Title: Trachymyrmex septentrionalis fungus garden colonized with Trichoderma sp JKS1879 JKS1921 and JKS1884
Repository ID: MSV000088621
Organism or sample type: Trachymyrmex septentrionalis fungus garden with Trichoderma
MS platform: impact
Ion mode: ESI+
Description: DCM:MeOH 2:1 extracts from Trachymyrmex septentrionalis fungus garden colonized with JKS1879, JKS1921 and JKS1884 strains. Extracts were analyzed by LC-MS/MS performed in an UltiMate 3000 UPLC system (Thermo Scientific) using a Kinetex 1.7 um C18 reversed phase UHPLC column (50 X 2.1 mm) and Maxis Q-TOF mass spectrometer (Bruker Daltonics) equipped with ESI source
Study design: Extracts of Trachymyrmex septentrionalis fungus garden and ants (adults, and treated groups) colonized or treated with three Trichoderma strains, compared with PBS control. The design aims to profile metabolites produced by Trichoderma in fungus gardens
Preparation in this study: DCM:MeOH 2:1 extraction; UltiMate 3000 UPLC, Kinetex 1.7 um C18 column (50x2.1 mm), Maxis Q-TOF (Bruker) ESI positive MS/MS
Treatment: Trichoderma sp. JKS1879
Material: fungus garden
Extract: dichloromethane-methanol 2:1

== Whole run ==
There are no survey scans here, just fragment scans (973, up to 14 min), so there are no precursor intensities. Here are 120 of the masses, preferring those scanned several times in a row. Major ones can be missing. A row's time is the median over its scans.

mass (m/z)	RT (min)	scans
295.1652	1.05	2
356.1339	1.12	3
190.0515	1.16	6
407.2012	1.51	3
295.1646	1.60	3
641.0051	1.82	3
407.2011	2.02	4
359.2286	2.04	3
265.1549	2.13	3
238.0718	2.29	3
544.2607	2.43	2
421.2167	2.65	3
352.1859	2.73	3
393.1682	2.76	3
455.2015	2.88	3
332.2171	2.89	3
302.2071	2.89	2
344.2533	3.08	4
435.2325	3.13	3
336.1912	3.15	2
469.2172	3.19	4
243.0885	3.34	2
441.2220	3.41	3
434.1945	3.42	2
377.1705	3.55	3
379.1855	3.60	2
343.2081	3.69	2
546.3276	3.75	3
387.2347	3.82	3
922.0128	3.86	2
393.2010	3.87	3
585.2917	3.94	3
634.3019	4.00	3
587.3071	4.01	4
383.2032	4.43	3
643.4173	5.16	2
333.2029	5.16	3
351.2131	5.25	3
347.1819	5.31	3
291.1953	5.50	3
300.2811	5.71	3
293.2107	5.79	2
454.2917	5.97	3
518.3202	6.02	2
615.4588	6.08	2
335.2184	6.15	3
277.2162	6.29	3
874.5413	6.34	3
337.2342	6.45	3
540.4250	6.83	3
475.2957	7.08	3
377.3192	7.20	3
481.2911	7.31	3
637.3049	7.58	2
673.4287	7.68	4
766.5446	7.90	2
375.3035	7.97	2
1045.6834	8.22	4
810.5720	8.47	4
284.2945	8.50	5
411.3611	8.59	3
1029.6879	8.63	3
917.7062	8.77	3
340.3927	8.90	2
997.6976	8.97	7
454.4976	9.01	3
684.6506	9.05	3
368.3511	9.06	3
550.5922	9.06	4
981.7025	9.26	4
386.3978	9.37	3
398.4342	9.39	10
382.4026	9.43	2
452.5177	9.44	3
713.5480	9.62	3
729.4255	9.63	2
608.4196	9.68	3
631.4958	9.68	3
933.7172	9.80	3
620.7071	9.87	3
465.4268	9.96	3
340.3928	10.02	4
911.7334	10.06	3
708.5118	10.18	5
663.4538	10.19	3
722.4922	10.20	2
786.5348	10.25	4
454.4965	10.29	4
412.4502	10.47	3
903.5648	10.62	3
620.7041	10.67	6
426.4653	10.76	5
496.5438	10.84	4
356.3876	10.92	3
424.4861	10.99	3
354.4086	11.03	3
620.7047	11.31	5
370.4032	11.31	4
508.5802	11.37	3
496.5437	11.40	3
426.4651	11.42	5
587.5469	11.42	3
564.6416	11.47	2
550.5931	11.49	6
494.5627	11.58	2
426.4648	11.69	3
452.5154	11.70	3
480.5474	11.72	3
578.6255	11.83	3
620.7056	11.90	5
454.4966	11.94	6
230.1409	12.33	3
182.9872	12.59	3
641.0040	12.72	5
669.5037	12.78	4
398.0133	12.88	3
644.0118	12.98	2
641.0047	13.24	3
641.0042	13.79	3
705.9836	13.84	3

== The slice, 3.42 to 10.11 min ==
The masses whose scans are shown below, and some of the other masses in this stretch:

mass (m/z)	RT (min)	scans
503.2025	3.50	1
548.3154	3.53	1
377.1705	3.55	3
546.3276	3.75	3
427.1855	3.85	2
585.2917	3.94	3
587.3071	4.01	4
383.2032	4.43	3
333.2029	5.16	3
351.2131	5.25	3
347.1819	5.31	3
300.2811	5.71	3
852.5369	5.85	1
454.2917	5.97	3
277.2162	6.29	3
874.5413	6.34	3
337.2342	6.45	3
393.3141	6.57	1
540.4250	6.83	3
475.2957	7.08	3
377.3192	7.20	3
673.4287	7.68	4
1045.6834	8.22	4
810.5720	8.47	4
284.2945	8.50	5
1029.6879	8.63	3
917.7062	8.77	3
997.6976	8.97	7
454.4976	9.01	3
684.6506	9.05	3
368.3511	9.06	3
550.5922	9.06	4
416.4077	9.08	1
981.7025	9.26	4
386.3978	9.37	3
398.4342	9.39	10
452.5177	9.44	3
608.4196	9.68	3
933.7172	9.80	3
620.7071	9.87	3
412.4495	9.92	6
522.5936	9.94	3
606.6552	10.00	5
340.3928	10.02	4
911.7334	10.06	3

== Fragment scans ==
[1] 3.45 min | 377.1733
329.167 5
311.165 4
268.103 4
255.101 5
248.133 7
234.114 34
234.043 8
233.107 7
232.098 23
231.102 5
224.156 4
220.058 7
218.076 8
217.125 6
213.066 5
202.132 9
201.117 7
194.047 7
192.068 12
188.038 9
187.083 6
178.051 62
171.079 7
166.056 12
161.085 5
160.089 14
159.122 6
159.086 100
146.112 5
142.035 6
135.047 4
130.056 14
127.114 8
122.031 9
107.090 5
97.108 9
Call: Tentative composition C19H25N2O6+. This scan alone may not settle the call.

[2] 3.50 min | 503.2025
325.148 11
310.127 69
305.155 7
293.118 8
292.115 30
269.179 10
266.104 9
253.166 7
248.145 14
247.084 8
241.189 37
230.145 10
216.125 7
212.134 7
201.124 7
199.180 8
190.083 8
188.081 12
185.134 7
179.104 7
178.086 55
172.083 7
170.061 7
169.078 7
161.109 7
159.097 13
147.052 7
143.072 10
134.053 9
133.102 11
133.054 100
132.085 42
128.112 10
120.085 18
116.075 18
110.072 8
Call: Small ions: 133.102 C10H13+.

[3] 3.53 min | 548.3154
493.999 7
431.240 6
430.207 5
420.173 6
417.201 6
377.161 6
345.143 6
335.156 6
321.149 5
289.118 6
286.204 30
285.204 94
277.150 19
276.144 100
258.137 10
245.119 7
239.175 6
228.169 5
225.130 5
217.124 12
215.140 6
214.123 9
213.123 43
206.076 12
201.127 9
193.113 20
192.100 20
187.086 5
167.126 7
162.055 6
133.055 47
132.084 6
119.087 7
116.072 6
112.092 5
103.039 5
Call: Small ions: 119.087 C9H11+, 116.072 C5H10NO2+, 103.039 C4H7O3+.

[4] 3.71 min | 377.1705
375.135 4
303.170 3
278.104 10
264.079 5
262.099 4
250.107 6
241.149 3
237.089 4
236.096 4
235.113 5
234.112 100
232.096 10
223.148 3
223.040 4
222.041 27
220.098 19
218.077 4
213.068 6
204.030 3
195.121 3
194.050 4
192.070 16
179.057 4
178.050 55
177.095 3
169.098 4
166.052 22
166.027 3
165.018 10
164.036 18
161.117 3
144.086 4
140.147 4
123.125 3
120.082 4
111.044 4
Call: C19H25N2O6+; most likely C19H24N2O6 as [M+H]+. No structure assigned. This scan alone may not settle the call.
Peak formulas, by exact mass: 164.036 = C8H6NO3+; 165.018 = C8H5O4+; 166.052 = C11H6N2+•; 178.050 = C9H8NO3+; 179.057 = C6H11O6+; 192.070 = C13H8N2+•; 213.068 = C12H9N2O2+; 220.098 = C12H14NO3+; 222.041 = C10H8NO5+; 234.112 = C13H16NO3+; 250.107 = C13H16NO4+; 278.104 = C14H16NO5+
Ranked candidates for C19H24N2O6 [M+H]+: 0.13 CC(C)CC(C(=O)N1CCCC1C(=O)O)N1Cc2c(O)cc(O)cc2C1=O (in silico); 0.87 not listed

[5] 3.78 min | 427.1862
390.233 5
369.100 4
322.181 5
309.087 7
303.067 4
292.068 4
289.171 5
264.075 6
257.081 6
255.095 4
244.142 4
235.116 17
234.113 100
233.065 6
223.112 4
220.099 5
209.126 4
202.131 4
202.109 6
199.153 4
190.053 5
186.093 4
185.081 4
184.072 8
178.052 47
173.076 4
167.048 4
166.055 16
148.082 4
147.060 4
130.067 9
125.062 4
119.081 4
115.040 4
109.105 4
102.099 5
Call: C23H27N2O6+; most likely C23H26N2O6 as [M+H]+. No structure assigned.
Peak formulas, by exact mass: 115.040 = C5H7O3+; 130.067 = C9H8N+; 178.052 = C9H8NO3+; 185.081 = C9H13O4+; 186.093 = C12H12NO+; 202.109 = C9H16NO4+; 220.099 = C12H14NO3+; 234.113 = C13H16NO3+; 257.081 = C15H13O4+; 289.171 = C20H21N2+; 309.087 = C17H13N2O4+; 322.181 = C21H24NO2+

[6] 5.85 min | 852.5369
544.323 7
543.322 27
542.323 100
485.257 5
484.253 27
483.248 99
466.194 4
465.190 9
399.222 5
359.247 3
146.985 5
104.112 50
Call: Tentative composition C44H80NNaO11P+.
Peak formulas, by exact mass: 146.985 = C4H4O4P+; 483.248 = C23H41NaO7P+; 542.323 = C26H50NNaO7P+; 544.323 = C29H48NNaO5P+

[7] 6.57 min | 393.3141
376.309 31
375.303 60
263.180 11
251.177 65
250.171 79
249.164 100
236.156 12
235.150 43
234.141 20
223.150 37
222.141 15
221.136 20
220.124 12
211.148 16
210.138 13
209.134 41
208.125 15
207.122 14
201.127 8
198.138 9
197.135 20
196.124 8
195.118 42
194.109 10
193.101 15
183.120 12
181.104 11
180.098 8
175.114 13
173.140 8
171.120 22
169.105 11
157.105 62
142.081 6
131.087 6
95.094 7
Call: Tentative composition C28H41O+.
Peak formulas, by exact mass: 131.087 = C10H11+; 175.114 = C12H15O+; 193.101 = C15H13+; 194.109 = C15H14+•; 195.118 = C15H15+; 197.135 = C15H17+; 201.127 = C14H17O+; 208.125 = C16H16+•; 209.134 = C16H17+; 211.148 = C16H19+; 220.124 = C17H16+•; 222.141 = C17H18+•; 223.150 = C17H19+; 234.141 = C18H18+•; 235.150 = C18H19+; 236.156 = C18H20+•; 249.164 = C19H21+; 250.171 = C19H22+•; 263.180 = C20H23+

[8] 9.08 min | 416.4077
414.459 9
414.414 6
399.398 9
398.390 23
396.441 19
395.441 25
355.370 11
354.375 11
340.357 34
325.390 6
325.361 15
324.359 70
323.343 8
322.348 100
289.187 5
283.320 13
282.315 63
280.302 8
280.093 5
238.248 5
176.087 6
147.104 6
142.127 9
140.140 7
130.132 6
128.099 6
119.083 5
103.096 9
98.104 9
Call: Tentative composition C25H54NO3+.
Peak formulas, by exact mass: 147.104 = C7H15O3+; 282.315 = C19H40N+; 322.348 = C22H44N+; 340.357 = C22H46NO+; 354.375 = C23H48NO+

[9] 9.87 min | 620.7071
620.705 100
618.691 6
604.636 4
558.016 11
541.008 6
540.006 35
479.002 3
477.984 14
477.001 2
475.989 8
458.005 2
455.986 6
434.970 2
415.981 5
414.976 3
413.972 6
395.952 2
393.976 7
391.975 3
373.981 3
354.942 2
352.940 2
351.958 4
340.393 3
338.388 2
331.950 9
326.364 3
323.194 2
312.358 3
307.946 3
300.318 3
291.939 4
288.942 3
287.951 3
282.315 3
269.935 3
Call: Reads as inorganic or metal-containing ion.

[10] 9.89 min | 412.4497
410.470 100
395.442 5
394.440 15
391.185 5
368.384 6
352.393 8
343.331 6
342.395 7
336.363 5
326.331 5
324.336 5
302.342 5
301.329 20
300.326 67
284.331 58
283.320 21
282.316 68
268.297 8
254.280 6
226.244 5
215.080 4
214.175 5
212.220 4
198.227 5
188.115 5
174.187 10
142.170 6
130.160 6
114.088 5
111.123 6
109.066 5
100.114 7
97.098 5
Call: Tentative composition C27H58NO+. This scan alone may not settle the call.
Peak formulas, by exact mass: 130.160 = C8H20N+; 174.187 = C10H24NO+; 282.316 = C19H40N+; 284.331 = C19H42N+; 300.326 = C19H42NO+; 394.440 = C27H56N+

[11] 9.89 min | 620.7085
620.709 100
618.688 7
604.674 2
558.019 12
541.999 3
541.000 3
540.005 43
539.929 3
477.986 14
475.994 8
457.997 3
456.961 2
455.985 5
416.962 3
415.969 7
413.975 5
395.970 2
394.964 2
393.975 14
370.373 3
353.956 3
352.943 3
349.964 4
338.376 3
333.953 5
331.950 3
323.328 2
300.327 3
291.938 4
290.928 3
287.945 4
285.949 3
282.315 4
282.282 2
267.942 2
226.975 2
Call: Reads as inorganic or metal-containing ion.

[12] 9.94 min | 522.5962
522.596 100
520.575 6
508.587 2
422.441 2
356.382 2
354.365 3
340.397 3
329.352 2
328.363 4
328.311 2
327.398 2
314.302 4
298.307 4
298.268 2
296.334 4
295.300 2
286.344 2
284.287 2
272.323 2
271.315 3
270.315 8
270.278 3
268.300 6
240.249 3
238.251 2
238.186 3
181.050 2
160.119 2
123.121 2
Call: Composition C36H76N+; not identified further.

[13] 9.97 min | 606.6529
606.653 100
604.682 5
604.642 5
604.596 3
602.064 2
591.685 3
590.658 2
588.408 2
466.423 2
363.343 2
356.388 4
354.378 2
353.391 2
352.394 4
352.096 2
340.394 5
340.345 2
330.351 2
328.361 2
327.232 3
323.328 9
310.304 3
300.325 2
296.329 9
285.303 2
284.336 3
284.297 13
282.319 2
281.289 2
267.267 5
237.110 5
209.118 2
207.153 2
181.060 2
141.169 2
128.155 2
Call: Reads as siloxane background ion. This scan alone may not settle the call.

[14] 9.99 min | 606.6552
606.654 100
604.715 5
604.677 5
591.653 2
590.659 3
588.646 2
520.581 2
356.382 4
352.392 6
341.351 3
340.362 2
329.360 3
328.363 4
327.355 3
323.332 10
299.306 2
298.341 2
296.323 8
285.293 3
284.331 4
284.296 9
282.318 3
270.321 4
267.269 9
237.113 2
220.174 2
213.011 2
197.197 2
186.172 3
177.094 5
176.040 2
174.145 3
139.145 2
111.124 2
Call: Reads as siloxane background ion. This scan alone may not settle the call.

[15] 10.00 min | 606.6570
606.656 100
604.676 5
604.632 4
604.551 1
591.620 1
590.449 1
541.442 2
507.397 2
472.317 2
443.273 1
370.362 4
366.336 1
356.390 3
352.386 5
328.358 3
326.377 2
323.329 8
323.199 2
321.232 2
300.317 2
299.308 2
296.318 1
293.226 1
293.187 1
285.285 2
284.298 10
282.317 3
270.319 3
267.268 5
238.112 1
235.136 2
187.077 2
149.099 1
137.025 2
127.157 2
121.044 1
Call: Reads as siloxane background ion. This scan alone may not settle the call.

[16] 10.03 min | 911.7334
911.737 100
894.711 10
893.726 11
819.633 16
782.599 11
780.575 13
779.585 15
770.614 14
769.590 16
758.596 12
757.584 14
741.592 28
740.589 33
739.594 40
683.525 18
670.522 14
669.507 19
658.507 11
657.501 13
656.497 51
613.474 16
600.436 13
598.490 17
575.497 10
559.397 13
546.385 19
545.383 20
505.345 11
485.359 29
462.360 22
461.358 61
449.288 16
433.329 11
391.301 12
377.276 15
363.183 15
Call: Precursor loses NH3 to 894.711, H2O to 893.726.

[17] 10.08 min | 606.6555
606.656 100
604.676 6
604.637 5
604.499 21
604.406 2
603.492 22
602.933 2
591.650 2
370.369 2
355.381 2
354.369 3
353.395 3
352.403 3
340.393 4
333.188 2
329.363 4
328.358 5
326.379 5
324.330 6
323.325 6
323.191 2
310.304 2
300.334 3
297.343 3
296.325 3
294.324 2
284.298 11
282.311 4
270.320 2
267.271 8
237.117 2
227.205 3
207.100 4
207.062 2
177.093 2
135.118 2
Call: Reads as siloxane background ion. This scan alone may not settle the call.

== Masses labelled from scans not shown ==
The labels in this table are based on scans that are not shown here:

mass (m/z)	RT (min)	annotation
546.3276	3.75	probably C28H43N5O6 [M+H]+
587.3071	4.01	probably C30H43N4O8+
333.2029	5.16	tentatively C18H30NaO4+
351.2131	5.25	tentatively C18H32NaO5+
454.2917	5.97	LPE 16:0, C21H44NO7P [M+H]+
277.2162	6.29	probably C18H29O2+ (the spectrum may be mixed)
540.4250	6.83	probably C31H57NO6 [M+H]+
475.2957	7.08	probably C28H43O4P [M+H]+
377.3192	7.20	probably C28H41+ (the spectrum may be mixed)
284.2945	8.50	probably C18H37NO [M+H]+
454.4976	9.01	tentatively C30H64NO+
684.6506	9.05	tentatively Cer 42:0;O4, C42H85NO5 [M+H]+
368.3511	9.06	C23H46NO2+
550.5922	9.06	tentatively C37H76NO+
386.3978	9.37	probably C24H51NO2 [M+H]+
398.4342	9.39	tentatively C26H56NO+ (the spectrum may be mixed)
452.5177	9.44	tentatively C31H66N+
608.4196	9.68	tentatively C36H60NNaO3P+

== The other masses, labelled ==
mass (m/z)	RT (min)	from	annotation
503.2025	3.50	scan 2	unlabelled
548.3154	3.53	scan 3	unlabelled
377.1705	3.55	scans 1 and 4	probably C19H24N2O6 [M+H]+
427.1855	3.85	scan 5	probably C23H26N2O6 [M+H]+
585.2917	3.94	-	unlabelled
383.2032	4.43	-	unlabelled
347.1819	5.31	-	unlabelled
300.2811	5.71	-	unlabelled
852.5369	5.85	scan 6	tentatively C44H80NNaO11P+
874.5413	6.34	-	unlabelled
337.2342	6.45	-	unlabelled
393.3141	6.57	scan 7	tentatively C28H41O+
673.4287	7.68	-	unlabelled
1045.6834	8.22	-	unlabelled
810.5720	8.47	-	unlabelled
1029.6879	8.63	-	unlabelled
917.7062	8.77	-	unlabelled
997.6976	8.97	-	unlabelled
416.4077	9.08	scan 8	tentatively C25H54NO3+
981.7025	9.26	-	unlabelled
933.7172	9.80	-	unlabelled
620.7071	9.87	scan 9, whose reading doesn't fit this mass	unlabelled
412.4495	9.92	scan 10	tentatively C27H58NO+
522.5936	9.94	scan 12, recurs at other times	probably C36H76N+ (perhaps background, or a peak's tail)
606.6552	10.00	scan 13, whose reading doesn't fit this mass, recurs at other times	unlabelled (perhaps background, or a peak's tail)
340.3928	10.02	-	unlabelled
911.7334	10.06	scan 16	unlabelled